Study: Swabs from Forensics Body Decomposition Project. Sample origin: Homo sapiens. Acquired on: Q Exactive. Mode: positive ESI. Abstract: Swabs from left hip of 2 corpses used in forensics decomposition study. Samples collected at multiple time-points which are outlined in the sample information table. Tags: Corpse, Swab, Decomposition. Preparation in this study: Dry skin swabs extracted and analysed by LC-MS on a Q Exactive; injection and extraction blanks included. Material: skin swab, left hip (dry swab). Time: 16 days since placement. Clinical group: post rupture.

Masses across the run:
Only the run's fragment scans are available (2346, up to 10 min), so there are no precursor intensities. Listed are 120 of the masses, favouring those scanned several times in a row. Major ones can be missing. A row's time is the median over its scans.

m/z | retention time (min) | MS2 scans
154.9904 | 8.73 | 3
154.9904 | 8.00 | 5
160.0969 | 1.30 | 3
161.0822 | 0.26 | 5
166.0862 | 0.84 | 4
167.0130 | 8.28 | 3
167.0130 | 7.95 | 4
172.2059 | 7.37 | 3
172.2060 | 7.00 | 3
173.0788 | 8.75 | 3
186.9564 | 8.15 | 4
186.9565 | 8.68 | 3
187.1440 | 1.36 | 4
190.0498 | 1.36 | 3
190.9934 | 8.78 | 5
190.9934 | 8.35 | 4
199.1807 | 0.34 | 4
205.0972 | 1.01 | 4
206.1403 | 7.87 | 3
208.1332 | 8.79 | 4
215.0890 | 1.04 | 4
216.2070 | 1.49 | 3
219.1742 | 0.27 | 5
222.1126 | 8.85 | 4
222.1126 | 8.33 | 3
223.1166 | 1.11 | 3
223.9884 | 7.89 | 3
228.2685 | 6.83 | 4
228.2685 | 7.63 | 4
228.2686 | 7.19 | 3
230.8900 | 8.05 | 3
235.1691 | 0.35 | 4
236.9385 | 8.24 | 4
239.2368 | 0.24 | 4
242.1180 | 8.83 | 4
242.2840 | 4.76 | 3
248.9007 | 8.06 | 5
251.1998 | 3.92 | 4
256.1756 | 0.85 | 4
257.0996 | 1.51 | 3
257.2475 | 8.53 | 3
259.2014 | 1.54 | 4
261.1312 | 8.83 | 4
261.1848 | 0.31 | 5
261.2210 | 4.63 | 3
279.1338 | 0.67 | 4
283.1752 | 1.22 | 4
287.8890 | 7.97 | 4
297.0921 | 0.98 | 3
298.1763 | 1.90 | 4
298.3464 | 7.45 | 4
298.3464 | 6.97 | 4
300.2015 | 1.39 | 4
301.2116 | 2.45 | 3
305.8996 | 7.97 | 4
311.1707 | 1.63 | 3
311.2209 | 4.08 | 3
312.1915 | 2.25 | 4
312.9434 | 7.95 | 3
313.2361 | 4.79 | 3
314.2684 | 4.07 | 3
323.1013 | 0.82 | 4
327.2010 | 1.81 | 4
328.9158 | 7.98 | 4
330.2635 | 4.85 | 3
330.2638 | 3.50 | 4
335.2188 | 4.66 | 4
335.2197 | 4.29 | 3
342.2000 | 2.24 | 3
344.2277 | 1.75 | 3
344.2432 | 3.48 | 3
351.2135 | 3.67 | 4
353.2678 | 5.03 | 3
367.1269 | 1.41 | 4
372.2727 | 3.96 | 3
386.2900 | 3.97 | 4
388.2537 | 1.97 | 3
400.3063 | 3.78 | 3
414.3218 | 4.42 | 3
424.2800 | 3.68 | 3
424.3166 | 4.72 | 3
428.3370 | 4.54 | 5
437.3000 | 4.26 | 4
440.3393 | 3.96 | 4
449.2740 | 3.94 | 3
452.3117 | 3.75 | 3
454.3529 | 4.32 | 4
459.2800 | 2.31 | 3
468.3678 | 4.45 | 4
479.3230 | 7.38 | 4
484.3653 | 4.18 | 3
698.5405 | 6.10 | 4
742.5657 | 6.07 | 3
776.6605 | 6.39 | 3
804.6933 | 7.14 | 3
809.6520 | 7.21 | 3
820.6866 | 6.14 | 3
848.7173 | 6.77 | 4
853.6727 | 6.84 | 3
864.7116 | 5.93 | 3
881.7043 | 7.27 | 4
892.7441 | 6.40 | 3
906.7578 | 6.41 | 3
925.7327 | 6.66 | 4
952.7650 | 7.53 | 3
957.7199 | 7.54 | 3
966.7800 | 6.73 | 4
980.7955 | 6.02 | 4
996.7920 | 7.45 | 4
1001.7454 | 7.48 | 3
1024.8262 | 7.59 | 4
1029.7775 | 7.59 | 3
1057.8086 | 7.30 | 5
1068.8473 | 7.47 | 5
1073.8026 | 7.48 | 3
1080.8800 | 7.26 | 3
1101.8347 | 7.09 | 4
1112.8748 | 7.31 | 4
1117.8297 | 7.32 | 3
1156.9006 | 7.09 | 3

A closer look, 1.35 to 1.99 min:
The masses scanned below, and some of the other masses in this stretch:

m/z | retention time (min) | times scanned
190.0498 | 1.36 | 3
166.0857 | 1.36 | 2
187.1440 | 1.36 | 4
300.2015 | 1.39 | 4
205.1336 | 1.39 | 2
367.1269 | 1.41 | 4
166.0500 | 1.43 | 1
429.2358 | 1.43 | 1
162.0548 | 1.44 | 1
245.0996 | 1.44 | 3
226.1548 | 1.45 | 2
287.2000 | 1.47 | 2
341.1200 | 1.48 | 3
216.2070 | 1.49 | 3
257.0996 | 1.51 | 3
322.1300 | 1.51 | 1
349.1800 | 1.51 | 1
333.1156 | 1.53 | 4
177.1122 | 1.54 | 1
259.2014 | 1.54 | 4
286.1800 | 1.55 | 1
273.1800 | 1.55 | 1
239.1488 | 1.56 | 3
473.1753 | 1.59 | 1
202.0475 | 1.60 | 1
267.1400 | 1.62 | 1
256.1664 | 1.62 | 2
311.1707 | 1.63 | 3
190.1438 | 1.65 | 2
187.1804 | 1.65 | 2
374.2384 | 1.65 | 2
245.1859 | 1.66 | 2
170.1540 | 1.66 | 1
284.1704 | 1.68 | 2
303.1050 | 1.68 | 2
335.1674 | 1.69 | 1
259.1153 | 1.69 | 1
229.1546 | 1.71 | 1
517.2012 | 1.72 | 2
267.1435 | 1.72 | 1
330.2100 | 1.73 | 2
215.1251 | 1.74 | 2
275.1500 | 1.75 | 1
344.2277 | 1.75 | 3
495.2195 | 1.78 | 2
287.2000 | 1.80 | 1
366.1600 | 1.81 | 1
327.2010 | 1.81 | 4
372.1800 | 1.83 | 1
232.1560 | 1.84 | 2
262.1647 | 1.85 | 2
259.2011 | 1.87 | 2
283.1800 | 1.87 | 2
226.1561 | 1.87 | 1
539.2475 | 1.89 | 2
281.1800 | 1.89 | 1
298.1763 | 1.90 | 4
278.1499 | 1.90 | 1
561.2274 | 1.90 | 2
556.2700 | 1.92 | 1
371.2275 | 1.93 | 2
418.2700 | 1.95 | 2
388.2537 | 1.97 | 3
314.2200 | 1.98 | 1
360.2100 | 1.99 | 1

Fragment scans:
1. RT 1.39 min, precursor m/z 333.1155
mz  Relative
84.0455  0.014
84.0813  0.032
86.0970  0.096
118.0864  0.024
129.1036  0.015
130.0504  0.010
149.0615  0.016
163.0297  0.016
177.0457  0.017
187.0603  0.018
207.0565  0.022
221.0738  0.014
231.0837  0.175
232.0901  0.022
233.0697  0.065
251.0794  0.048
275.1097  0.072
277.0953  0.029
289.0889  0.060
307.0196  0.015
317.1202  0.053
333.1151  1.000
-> Reads as metal adduct ion.

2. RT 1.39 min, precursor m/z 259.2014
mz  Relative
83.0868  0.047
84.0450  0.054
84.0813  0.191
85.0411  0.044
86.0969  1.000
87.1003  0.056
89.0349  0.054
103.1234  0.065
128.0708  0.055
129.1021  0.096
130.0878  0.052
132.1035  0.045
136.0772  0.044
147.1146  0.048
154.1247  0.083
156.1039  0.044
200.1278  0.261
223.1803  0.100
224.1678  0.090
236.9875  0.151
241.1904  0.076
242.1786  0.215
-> Neutral losses: 2 H2O to 223.1803, C3H9N to 200.1278. Formula candidates: C13H27N2O3+ 0.92. Top candidate: [M+H]+ of C13H26N2O3. Under C13H27N2O3+: fragment formulas: 241.1904 C13H25N2O2+, 223.1803 C13H23N2O+, 200.1278 C10H18NO3+, 129.1021 C6H13N2O+, 128.0708 C6H10NO2+, 103.1234 C5H15N2+, 89.0349 C2H5N2O2+, 86.0969 C5H12N+, 84.0813 C5H10N+, 84.0450 C4H6NO+. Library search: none.

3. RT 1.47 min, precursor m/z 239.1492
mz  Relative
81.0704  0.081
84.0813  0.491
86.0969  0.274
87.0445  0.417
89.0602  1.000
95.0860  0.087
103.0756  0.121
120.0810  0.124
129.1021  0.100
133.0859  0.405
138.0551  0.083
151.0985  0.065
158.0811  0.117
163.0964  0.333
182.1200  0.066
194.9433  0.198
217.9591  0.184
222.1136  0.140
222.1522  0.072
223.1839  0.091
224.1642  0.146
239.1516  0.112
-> By mass alone: 120.0810 C8H10N+, 103.0756 C5H11O2+, 89.0602 C4H9O2+, 86.0969 C5H12N+, 84.0813 C5H10N+. Possible markers: 89.0602 (polyethylene glycol unit), 86.0969 (leucine or isoleucine immonium), 84.0813 (lysine or pipecolate immonium). Formula: undetermined. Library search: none.

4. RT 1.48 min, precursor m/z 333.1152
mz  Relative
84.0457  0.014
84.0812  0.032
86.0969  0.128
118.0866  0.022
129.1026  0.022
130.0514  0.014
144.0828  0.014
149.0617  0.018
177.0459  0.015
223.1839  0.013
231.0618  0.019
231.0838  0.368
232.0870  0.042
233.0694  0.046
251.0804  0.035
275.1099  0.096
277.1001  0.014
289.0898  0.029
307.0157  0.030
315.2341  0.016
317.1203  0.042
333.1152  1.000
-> Reads as metal adduct ion.

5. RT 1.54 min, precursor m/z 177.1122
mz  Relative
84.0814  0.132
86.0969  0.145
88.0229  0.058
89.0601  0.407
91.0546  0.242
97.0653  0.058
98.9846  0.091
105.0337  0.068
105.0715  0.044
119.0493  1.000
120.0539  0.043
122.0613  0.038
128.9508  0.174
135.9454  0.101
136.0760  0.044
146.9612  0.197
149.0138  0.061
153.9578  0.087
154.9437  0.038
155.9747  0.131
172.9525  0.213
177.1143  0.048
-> By mass alone: 89.0601 C4H9O2+, 86.0969 C5H12N+, 84.0814 C5H10N+. Possible markers: 89.0601 (polyethylene glycol unit). Formula: undetermined. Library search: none.

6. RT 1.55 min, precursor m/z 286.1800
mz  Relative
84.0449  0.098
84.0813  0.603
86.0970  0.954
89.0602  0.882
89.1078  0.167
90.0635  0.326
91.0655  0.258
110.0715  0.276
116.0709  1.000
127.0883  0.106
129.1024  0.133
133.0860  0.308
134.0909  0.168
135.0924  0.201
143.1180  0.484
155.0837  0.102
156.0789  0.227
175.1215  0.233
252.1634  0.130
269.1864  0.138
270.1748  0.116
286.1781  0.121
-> By mass alone: 116.0709 C5H10NO2+, 89.1078 C4H13N2+, 89.0602 C4H9O2+, 86.0970 C5H12N+, 84.0813 C5H10N+, 84.0449 C4H6NO+. Possible markers: 89.0602 (polyethylene glycol unit), 86.0970 (leucine or isoleucine immonium), 84.0813 (lysine or pipecolate immonium). Formula: undetermined. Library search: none.

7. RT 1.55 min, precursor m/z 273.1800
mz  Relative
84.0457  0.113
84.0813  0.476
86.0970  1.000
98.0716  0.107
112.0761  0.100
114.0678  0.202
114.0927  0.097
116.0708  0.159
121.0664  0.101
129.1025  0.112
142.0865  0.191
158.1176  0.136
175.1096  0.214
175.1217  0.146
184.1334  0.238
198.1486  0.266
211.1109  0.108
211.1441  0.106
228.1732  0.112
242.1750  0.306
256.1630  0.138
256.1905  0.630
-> Neutral losses: C2H5NO2 to 198.1486. By mass alone: 116.0708 C5H10NO2+, 112.0761 C6H10NO+, 86.0970 C5H12N+, 84.0813 C5H10N+. Possible markers: 86.0970 (leucine or isoleucine immonium), 84.0813 (lysine or pipecolate immonium). Formula: undetermined. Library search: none.

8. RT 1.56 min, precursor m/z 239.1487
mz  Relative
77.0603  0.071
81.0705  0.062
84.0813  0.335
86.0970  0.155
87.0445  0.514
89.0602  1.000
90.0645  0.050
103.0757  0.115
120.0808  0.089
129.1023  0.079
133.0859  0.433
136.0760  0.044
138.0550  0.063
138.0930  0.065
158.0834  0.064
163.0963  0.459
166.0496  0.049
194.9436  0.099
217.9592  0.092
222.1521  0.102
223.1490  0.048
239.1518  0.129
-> By mass alone: 120.0808 C8H10N+, 103.0757 C5H11O2+, 89.0602 C4H9O2+, 86.0970 C5H12N+, 84.0813 C5H10N+, 81.0705 C6H9+, 77.0603 C3H9O2+. Possible markers: 89.0602 (polyethylene glycol unit), 86.0970 (leucine or isoleucine immonium), 84.0813 (lysine or pipecolate immonium). Formula: undetermined. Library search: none.

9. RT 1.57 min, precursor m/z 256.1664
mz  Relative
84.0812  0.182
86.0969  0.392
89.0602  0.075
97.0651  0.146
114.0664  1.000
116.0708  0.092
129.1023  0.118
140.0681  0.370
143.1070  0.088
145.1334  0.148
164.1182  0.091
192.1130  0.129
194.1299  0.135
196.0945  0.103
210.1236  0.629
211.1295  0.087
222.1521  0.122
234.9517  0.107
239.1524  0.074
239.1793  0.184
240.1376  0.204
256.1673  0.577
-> By mass alone: 164.1182 C9H14N3+, 143.1070 C8H15O2+, 116.0708 C5H10NO2+, 97.0651 C6H9O+, 89.0602 C4H9O2+, 86.0969 C5H12N+, 84.0812 C5H10N+. Possible markers: 86.0969 (leucine or isoleucine immonium), 84.0812 (lysine or pipecolate immonium). Formula: undetermined. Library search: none.

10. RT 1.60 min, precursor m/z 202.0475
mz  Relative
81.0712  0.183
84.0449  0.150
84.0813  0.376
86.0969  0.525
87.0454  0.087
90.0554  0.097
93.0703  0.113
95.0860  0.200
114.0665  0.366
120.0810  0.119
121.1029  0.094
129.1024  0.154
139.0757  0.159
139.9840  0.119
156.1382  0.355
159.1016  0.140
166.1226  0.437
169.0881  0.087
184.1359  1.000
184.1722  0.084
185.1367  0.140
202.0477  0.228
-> Ion formula C9H9NNaO3+; adduct and structure open. This ion alone may not settle the call. Much of the strong signal is not assigned to this ion.

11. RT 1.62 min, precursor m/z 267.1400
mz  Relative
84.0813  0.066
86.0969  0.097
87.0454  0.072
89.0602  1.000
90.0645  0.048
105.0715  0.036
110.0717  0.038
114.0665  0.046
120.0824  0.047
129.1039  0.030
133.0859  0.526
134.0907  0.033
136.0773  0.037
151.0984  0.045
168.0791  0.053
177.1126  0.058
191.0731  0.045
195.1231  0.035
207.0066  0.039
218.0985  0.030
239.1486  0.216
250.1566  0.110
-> By mass alone: 89.0602 C4H9O2+. Possible markers: 89.0602 (polyethylene glycol unit). Formula: undetermined. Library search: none.

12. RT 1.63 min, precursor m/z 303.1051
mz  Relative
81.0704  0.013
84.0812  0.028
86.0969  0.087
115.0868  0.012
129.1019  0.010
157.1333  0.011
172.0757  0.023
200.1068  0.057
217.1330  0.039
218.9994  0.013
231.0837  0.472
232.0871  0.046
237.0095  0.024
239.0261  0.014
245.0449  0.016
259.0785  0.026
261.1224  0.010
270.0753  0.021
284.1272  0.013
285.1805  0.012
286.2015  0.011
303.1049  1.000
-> By mass alone: 86.0969 C5H12N+, 84.0812 C5H10N+. Possible markers: 86.0969 (leucine or isoleucine immonium). Formula: undetermined. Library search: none.

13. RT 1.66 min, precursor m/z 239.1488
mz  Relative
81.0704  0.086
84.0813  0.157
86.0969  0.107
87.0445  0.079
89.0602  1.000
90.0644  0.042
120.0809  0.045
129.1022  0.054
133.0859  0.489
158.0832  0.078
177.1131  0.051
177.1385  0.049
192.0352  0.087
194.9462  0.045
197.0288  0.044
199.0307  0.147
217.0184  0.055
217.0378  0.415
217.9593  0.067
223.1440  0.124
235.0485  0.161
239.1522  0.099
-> By mass alone: 89.0602 C4H9O2+, 86.0969 C5H12N+, 84.0813 C5H10N+, 81.0704 C6H9+. Possible markers: 89.0602 (polyethylene glycol unit), 84.0813 (lysine or pipecolate immonium). Formula: undetermined. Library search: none.

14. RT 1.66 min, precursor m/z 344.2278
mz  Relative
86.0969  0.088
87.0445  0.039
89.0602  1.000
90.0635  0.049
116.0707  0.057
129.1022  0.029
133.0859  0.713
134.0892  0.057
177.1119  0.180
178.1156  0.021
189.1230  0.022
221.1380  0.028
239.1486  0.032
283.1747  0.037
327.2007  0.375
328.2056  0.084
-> Likely heptaethylene glycol, OCCOCCOCCOCCOCCOCCOCCO (C14H30O8, [M+NH4]+). Class: Organooxygen compounds.
Peak formulas, by exact mass:
327.2007: C14H31O8+ loss of NH3
177.1119: C8H17O4+ (piece *CCOCCOCCOCCO)
133.0859: C6H13O3+ (piece *CCOCCOCCO)
89.0602: C4H9O2+ (piece *CCOCCO)
Structure candidates for C14H30O8 [M+NH4]+, most likely first:
heptaethylene glycol, OCCOCCOCCOCCOCCOCCOCCO, p=82%
none of these, p=18%

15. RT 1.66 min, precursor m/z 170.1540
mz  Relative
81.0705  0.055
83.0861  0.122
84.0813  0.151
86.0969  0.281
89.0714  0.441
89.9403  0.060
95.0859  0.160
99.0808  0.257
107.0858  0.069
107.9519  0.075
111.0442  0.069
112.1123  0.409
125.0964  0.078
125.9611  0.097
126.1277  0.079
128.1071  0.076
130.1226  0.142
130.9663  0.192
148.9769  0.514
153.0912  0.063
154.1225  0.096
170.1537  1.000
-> Likely formula C10H19NO ([M+H]+, ion C10H20NO+).
Peak formulas, by exact mass:
170.1537: C10H20NO+ (precursor)
154.1225: C9H16NO+ loss of CH4
130.1226: C7H16NO+ loss of C3H4
128.1071: C7H14NO+ loss of C3H6
126.1277: C8H16N+ loss of C2H4O
125.0964: C8H13O+ loss of C2H7N
112.1123: C7H14N+ loss of C3H6O
107.0858: C8H11+
99.0808: C6H11O+ loss of C4H9N
95.0859: C7H11+ loss of C3H9NO
86.0969: C5H12N+ loss of C5H8O
84.0813: C5H10N+ loss of C5H10O
83.0861: C6H11+ loss of C4H9NO
81.0705: C6H9+ loss of C4H11NO

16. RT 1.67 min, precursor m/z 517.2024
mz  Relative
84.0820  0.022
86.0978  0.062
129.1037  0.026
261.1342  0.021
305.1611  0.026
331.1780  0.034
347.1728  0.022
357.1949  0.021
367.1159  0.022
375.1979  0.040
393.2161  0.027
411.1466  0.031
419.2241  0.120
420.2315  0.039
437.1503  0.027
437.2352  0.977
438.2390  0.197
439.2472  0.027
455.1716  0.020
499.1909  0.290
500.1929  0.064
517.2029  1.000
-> Likely formula C18H39O13P ([M+Na]+, ion C18H39NaO13P+).
Peak formulas, by exact mass:
517.2029: C18H39NaO13P+ (precursor)
499.1909: C18H37NaO12P+ loss of H2O
437.2352: C18H38NaO10+ loss of HPO3
419.2241: C18H36NaO9+ loss of H3PO4
375.1979: C16H32NaO8+ loss of C2H7O5P
Structure candidates for C18H39O13P [M+Na]+, most likely first:
O=P(O)(O)OCCOCCOCCOCCOCCOCCOCCOCCOCCO (in silico), p=16%
none of these, p=84%

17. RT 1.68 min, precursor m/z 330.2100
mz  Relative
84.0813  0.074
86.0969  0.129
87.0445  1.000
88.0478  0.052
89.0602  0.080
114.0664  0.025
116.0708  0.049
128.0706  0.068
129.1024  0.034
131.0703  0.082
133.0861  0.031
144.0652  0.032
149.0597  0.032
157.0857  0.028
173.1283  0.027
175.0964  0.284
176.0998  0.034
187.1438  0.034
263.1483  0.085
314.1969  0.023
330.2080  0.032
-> By mass alone: 89.0602 C4H9O2+, 87.0445 C4H7O2+, 86.0969 C5H12N+, 84.0813 C5H10N+. Formula candidates: C17H32NO3S+ 0.20. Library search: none.

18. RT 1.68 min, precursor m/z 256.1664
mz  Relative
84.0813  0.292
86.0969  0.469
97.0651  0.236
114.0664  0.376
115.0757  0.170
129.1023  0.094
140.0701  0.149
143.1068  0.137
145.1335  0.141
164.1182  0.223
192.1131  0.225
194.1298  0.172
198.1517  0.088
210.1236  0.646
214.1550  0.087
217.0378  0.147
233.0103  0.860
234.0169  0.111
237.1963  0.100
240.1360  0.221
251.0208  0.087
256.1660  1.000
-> Tentative composition C12H22N3O3+. The call may need more than this one scan.
Peak formulas, by exact mass:
256.1660: C12H22N3O3+ (precursor)
214.1550: C10H20N3O2+ loss of C2H2O
210.1236: C10H16N3O2+ loss of C2H6O
194.1298: C10H16N3O+ loss of C2H6O2
192.1131: C10H14N3O+
164.1182: C9H14N3+ loss of C3H8O3
145.1335: C7H17N2O+ loss of C5H5NO2
143.1068: C8H15O2+ loss of C4H7N3O
140.0701: C7H10NO2+ loss of C5H12N2O
129.1023: C6H13N2O+ loss of C6H9NO2
115.0757: C6H11O2+ loss of C6H11N3O
114.0664: C4H8N3O+ loss of C8H14O2
97.0651: C6H9O+ loss of C6H13N3O2
86.0969: C5H12N+ loss of C7H10N2O3
84.0813: C5H10N+ loss of C7H12N2O3

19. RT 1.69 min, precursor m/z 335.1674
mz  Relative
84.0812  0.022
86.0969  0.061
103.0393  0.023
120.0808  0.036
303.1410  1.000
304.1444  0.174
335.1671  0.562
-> Neutral losses: CH4O to 303.1410. By mass alone: 86.0969 C5H12N+. Formula: undetermined. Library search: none.

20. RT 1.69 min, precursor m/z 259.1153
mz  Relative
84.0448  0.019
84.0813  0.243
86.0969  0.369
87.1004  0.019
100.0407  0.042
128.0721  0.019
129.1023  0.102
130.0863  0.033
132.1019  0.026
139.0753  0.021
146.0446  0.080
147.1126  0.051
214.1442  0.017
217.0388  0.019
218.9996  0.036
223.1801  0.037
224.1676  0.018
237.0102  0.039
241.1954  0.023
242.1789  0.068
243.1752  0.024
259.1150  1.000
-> By mass alone: 147.1126 C6H15N2O2+, 86.0969 C5H12N+, 84.0813 C5H10N+, 84.0448 C4H6NO+. Possible markers: 86.0969 (leucine or isoleucine immonium), 84.0813 (lysine or pipecolate immonium). Formula: undetermined. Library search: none.

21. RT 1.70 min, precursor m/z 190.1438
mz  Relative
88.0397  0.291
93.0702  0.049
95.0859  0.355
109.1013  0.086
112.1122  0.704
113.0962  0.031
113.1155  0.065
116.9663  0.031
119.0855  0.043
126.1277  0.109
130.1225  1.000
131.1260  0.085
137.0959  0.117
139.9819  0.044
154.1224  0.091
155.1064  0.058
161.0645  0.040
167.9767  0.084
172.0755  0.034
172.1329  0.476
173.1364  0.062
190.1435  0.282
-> Likely formula C9H19NO3 ([M+H]+, ion C9H20NO3+). Class: Carboxylic acids and derivatives.
Peak formulas, by exact mass:
190.1435: C9H20NO3+ (precursor)
172.1329: C9H18NO2+ loss of H2O
155.1064: C9H15O2+ loss of H2O + NH3
154.1224: C9H16NO+ loss of 2 H2O
137.0959: C9H13O+ loss of 2 H2O + NH3
130.1225: C7H16NO+ loss of C2H4O2
126.1277: C8H16N+ loss of CH2O2 + H2O
119.0855: C9H11+
112.1122: C7H14N+ loss of C2H6O3
109.1013: C8H13+
95.0859: C7H11+
93.0702: C7H9+
88.0397: C3H6NO2+ loss of C6H14O
Structure candidates for C9H19NO3 [M+H]+, most likely first:
CCCCCC(O)C(N)CC(=O)O (in silico), p=13%
none of these, p=87%

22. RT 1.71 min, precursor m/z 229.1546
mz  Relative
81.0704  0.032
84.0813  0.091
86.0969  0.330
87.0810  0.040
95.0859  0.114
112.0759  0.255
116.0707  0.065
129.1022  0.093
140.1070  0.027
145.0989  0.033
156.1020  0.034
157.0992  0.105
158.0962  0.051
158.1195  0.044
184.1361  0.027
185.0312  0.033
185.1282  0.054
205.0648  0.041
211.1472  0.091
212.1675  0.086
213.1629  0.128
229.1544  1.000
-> Likely formula C11H20N2O3 ([M+H]+, ion C11H21N2O3+). Class: Carboxylic acids and derivatives.
Peak formulas, by exact mass:
229.1544: C11H21N2O3+ (precursor)
185.1282: C9H17N2O2+ loss of C2H4O
158.0962: C11H12N+
156.1020: C8H14NO2+ loss of C3H7NO
140.1070: C8H14NO+ loss of C3H7NO2
129.1022: C6H13N2O+ loss of C5H8O2
116.0707: C5H10NO2+ loss of C6H11NO
112.0759: C6H10NO+ loss of C5H11NO2
95.0859: C7H11+ loss of C4H10N2O3
87.0810: C5H11O+ loss of C6H10N2O2
86.0969: C5H12N+ loss of C6H9NO3
84.0813: C5H10N+ loss of C6H11NO3
81.0704: C6H9+ loss of C5H12N2O3

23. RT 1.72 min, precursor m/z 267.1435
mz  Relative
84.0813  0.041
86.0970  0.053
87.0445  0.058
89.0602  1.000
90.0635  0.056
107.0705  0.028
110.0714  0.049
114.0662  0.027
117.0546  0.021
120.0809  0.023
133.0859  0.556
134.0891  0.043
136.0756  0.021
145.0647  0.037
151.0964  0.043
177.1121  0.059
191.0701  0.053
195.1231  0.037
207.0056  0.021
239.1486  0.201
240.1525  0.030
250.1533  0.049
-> Likely formula C11H22O7 ([M+H]+, ion C11H23O7+).
Peak formulas, by exact mass:
239.1486: C10H23O6+ loss of CO
177.1121: C8H17O4+ loss of C3H6O3
151.0964: C6H15O4+ loss of C5H8O3
133.0859: C6H13O3+ loss of C5H10O4
89.0602: C4H9O2+ loss of C7H14O5
87.0445: C4H7O2+ loss of C7H16O5
Structure candidates for C11H22O7 [M+H]+, most likely first:
O=COCCOCCOCCOCCOCCO (in silico), p=20%
none of these, p=80%

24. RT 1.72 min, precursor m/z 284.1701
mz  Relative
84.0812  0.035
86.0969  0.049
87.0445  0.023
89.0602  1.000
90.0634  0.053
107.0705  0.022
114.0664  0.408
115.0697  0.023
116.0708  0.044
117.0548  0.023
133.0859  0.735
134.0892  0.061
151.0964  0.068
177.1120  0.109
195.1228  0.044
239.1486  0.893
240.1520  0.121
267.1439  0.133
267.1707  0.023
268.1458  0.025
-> Appears at about the same time as scan 23, and together they fit one molecule, C11H22O7, as [M+H]+ there and [M+NH4]+ here. The ion is then C11H26NO7+.
Peak formulas, by exact mass:
267.1439: C11H23O7+ loss of NH3
239.1486: C10H23O6+ loss of CH3NO
195.1228: C8H19O5+ loss of C3H7NO2
177.1120: C8H17O4+ loss of C3H9NO3
151.0964: C6H15O4+ loss of C5H11NO3
133.0859: C6H13O3+ loss of C5H13NO4
89.0602: C4H9O2+ loss of C7H17NO5
Structure candidates for C11H22O7 [M+NH4]+, most likely first:
O=COCCOCCOCCOCCOCCO (in silico), p=21%
none of these, p=79%

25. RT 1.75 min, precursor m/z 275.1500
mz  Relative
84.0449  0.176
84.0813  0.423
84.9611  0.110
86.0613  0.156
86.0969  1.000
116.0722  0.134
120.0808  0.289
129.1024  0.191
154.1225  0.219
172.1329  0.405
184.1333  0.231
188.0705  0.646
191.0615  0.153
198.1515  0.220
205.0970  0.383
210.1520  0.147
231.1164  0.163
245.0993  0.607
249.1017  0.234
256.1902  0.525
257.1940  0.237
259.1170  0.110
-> By mass alone: 120.0808 C8H10N+, 86.0969 C5H12N+, 84.0813 C5H10N+, 84.0449 C4H6NO+. Possible markers: 120.0808 (phenylalanine immonium), 86.0969 (leucine or isoleucine immonium), 84.0813 (lysine or pipecolate immonium). Formula: undetermined. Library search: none.

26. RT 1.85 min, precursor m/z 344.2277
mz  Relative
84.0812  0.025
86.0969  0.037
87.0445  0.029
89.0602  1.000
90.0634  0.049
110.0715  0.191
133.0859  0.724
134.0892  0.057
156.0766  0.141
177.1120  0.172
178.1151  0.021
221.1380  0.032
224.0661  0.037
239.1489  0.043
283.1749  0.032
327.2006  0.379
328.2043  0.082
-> Likely heptaethylene glycol, OCCOCCOCCOCCOCCOCCOCCO (C14H30O8, [M+NH4]+). Class: Organooxygen compounds.
Peak formulas, by exact mass:
327.2006: C14H31O8+ loss of NH3
239.1489: C10H23O6+ (piece *OCCOCCOCCOCCOCCO)
177.1120: C8H17O4+ (piece *CCOCCOCCOCCO)
133.0859: C6H13O3+ (piece *CCOCCOCCO)
89.0602: C4H9O2+ (piece *CCOCCO)
Structure candidates for C14H30O8 [M+NH4]+, most likely first:
heptaethylene glycol, OCCOCCOCCOCCOCCOCCOCCO, p=81%
none of these, p=19%

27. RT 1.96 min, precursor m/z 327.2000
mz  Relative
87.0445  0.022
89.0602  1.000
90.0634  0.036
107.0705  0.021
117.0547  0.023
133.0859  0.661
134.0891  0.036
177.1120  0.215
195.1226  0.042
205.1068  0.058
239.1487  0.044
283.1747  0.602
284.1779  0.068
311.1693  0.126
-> This mass peaks at the same time as that of scan 14, and the two masses fit one molecule, C14H30O8, as [M+NH4]+ there and [M+H]+ here. [M+H]+ of C14H30O8: heptaethylene glycol, OCCOCCOCCOCCOCCOCCOCCO.
Peak formulas, by exact mass:
311.1693: C13H27O8+ loss of CH4
283.1747: C12H27O7+ loss of C2H4O
239.1487: C10H23O6+ (piece *OCCOCCOCCOCCOCCO)
195.1226: C8H19O5+ (piece *OCCOCCOCCOCCO)
177.1120: C8H17O4+ (piece *CCOCCOCCOCCO)
133.0859: C6H13O3+ (piece *CCOCCOCCO)
89.0602: C4H9O2+ (piece *CCOCCO)
Structure candidates for C14H30O8 [M+H]+, most likely first:
heptaethylene glycol, OCCOCCOCCOCCOCCOCCOCCO, p=96%
none of these, p=4%

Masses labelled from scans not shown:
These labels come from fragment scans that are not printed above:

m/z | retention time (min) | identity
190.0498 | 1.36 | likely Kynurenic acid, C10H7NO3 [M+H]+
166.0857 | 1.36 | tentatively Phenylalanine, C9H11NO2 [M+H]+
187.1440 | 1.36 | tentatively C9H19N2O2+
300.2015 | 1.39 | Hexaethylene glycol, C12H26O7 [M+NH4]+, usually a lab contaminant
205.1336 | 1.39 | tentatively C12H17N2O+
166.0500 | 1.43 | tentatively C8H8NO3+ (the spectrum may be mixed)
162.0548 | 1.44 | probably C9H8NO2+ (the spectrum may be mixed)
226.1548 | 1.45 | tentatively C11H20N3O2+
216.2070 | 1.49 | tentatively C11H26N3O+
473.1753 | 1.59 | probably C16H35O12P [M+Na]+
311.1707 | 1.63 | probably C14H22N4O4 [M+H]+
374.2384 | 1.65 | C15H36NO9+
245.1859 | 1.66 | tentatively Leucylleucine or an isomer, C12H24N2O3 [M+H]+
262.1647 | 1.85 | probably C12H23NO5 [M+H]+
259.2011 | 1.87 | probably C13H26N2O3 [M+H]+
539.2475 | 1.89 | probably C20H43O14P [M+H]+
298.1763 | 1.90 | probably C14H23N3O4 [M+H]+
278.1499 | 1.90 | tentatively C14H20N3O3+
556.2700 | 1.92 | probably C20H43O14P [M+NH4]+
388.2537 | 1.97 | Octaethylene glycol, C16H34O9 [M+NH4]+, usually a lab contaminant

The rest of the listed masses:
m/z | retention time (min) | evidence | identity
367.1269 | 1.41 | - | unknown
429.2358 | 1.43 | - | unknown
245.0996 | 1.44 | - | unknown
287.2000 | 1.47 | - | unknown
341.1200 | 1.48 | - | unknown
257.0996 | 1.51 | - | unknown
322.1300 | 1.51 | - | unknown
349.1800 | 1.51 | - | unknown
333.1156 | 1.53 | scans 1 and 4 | probably a metal adduct ion
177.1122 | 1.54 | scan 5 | unknown
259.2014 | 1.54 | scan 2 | unknown
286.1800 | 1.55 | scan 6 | unknown
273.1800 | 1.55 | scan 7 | unknown
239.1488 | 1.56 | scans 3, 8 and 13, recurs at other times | unknown (perhaps background, or a peak's tail)
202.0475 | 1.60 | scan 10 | probably C9H9NNaO3+ (the spectrum may be mixed)
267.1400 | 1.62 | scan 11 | unknown
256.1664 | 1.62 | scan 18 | tentatively C12H22N3O3+
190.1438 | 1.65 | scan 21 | probably C9H19NO3 [M+H]+
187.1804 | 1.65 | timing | probably [M+NH4]+ of the molecule that gives 170.1540 (C10H19NO)
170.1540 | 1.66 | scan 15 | probably C10H19NO [M+H]+
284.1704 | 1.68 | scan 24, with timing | probably [M+NH4]+ of the molecule that gives 267.1435 (C11H22O7), in a PEG-type series, so probably a contaminant
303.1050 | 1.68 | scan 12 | unknown
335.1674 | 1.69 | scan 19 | unknown
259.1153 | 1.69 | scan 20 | unknown
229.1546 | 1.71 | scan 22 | probably C11H20N2O3 [M+H]+
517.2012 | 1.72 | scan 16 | probably C18H39O13P [M+Na]+
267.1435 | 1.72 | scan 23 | probably C11H22O7 [M+H]+, in a PEG-type series, so probably a contaminant
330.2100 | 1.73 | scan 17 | unknown
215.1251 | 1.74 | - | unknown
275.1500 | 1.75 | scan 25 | unknown
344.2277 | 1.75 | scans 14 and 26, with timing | probably [M+NH4]+ of the molecule that gives 327.2010 (heptaethylene glycol), usually a lab contaminant
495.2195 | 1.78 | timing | probably [M+H]+ of the molecule that gives 517.2012 (C18H39O13P)
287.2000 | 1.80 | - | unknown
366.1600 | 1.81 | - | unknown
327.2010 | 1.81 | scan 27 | heptaethylene glycol, C14H30O8 [M+H]+, usually a lab contaminant
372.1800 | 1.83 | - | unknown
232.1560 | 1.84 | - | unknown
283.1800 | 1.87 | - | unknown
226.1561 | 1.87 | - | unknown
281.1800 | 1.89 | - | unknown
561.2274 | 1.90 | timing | probably [M+Na]+ of the molecule that gives 539.2475 (C20H43O14P)
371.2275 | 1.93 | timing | probably [M+H]+ of the molecule that gives 388.2537 (Octaethylene glycol), usually a lab contaminant
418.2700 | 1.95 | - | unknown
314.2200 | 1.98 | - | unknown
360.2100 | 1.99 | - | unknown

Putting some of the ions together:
- At 1.66 min, 2 masses probably come from one molecule, C10H19NO: 170.1540 [M+H]+ and 187.1804 [M+NH4]+.
- At 1.72 min, 2 masses probably come from one molecule, C18H39O13P: 517.2012 [M+Na]+ and 495.2195 [M+H]+.
- At 1.72 min, 2 masses probably come from one molecule, C11H22O7, in a PEG-type series, so probably a contaminant: 267.1435 [M+H]+ and 284.1704 [M+NH4]+.
- At 1.81 min, 2 masses probably come from one molecule, heptaethylene glycol (C14H30O8), usually a lab contaminant: 327.2010 [M+H]+ and 344.2277 [M+NH4]+.
- At 1.89 min, 2 masses probably come from one molecule, C20H43O14P: 539.2475 [M+H]+ and 561.2274 [M+Na]+.
- At 1.97 min, 2 masses probably come from one molecule, Octaethylene glycol (C16H34O9), usually a lab contaminant: 388.2537 [M+NH4]+ and 371.2275 [M+H]+.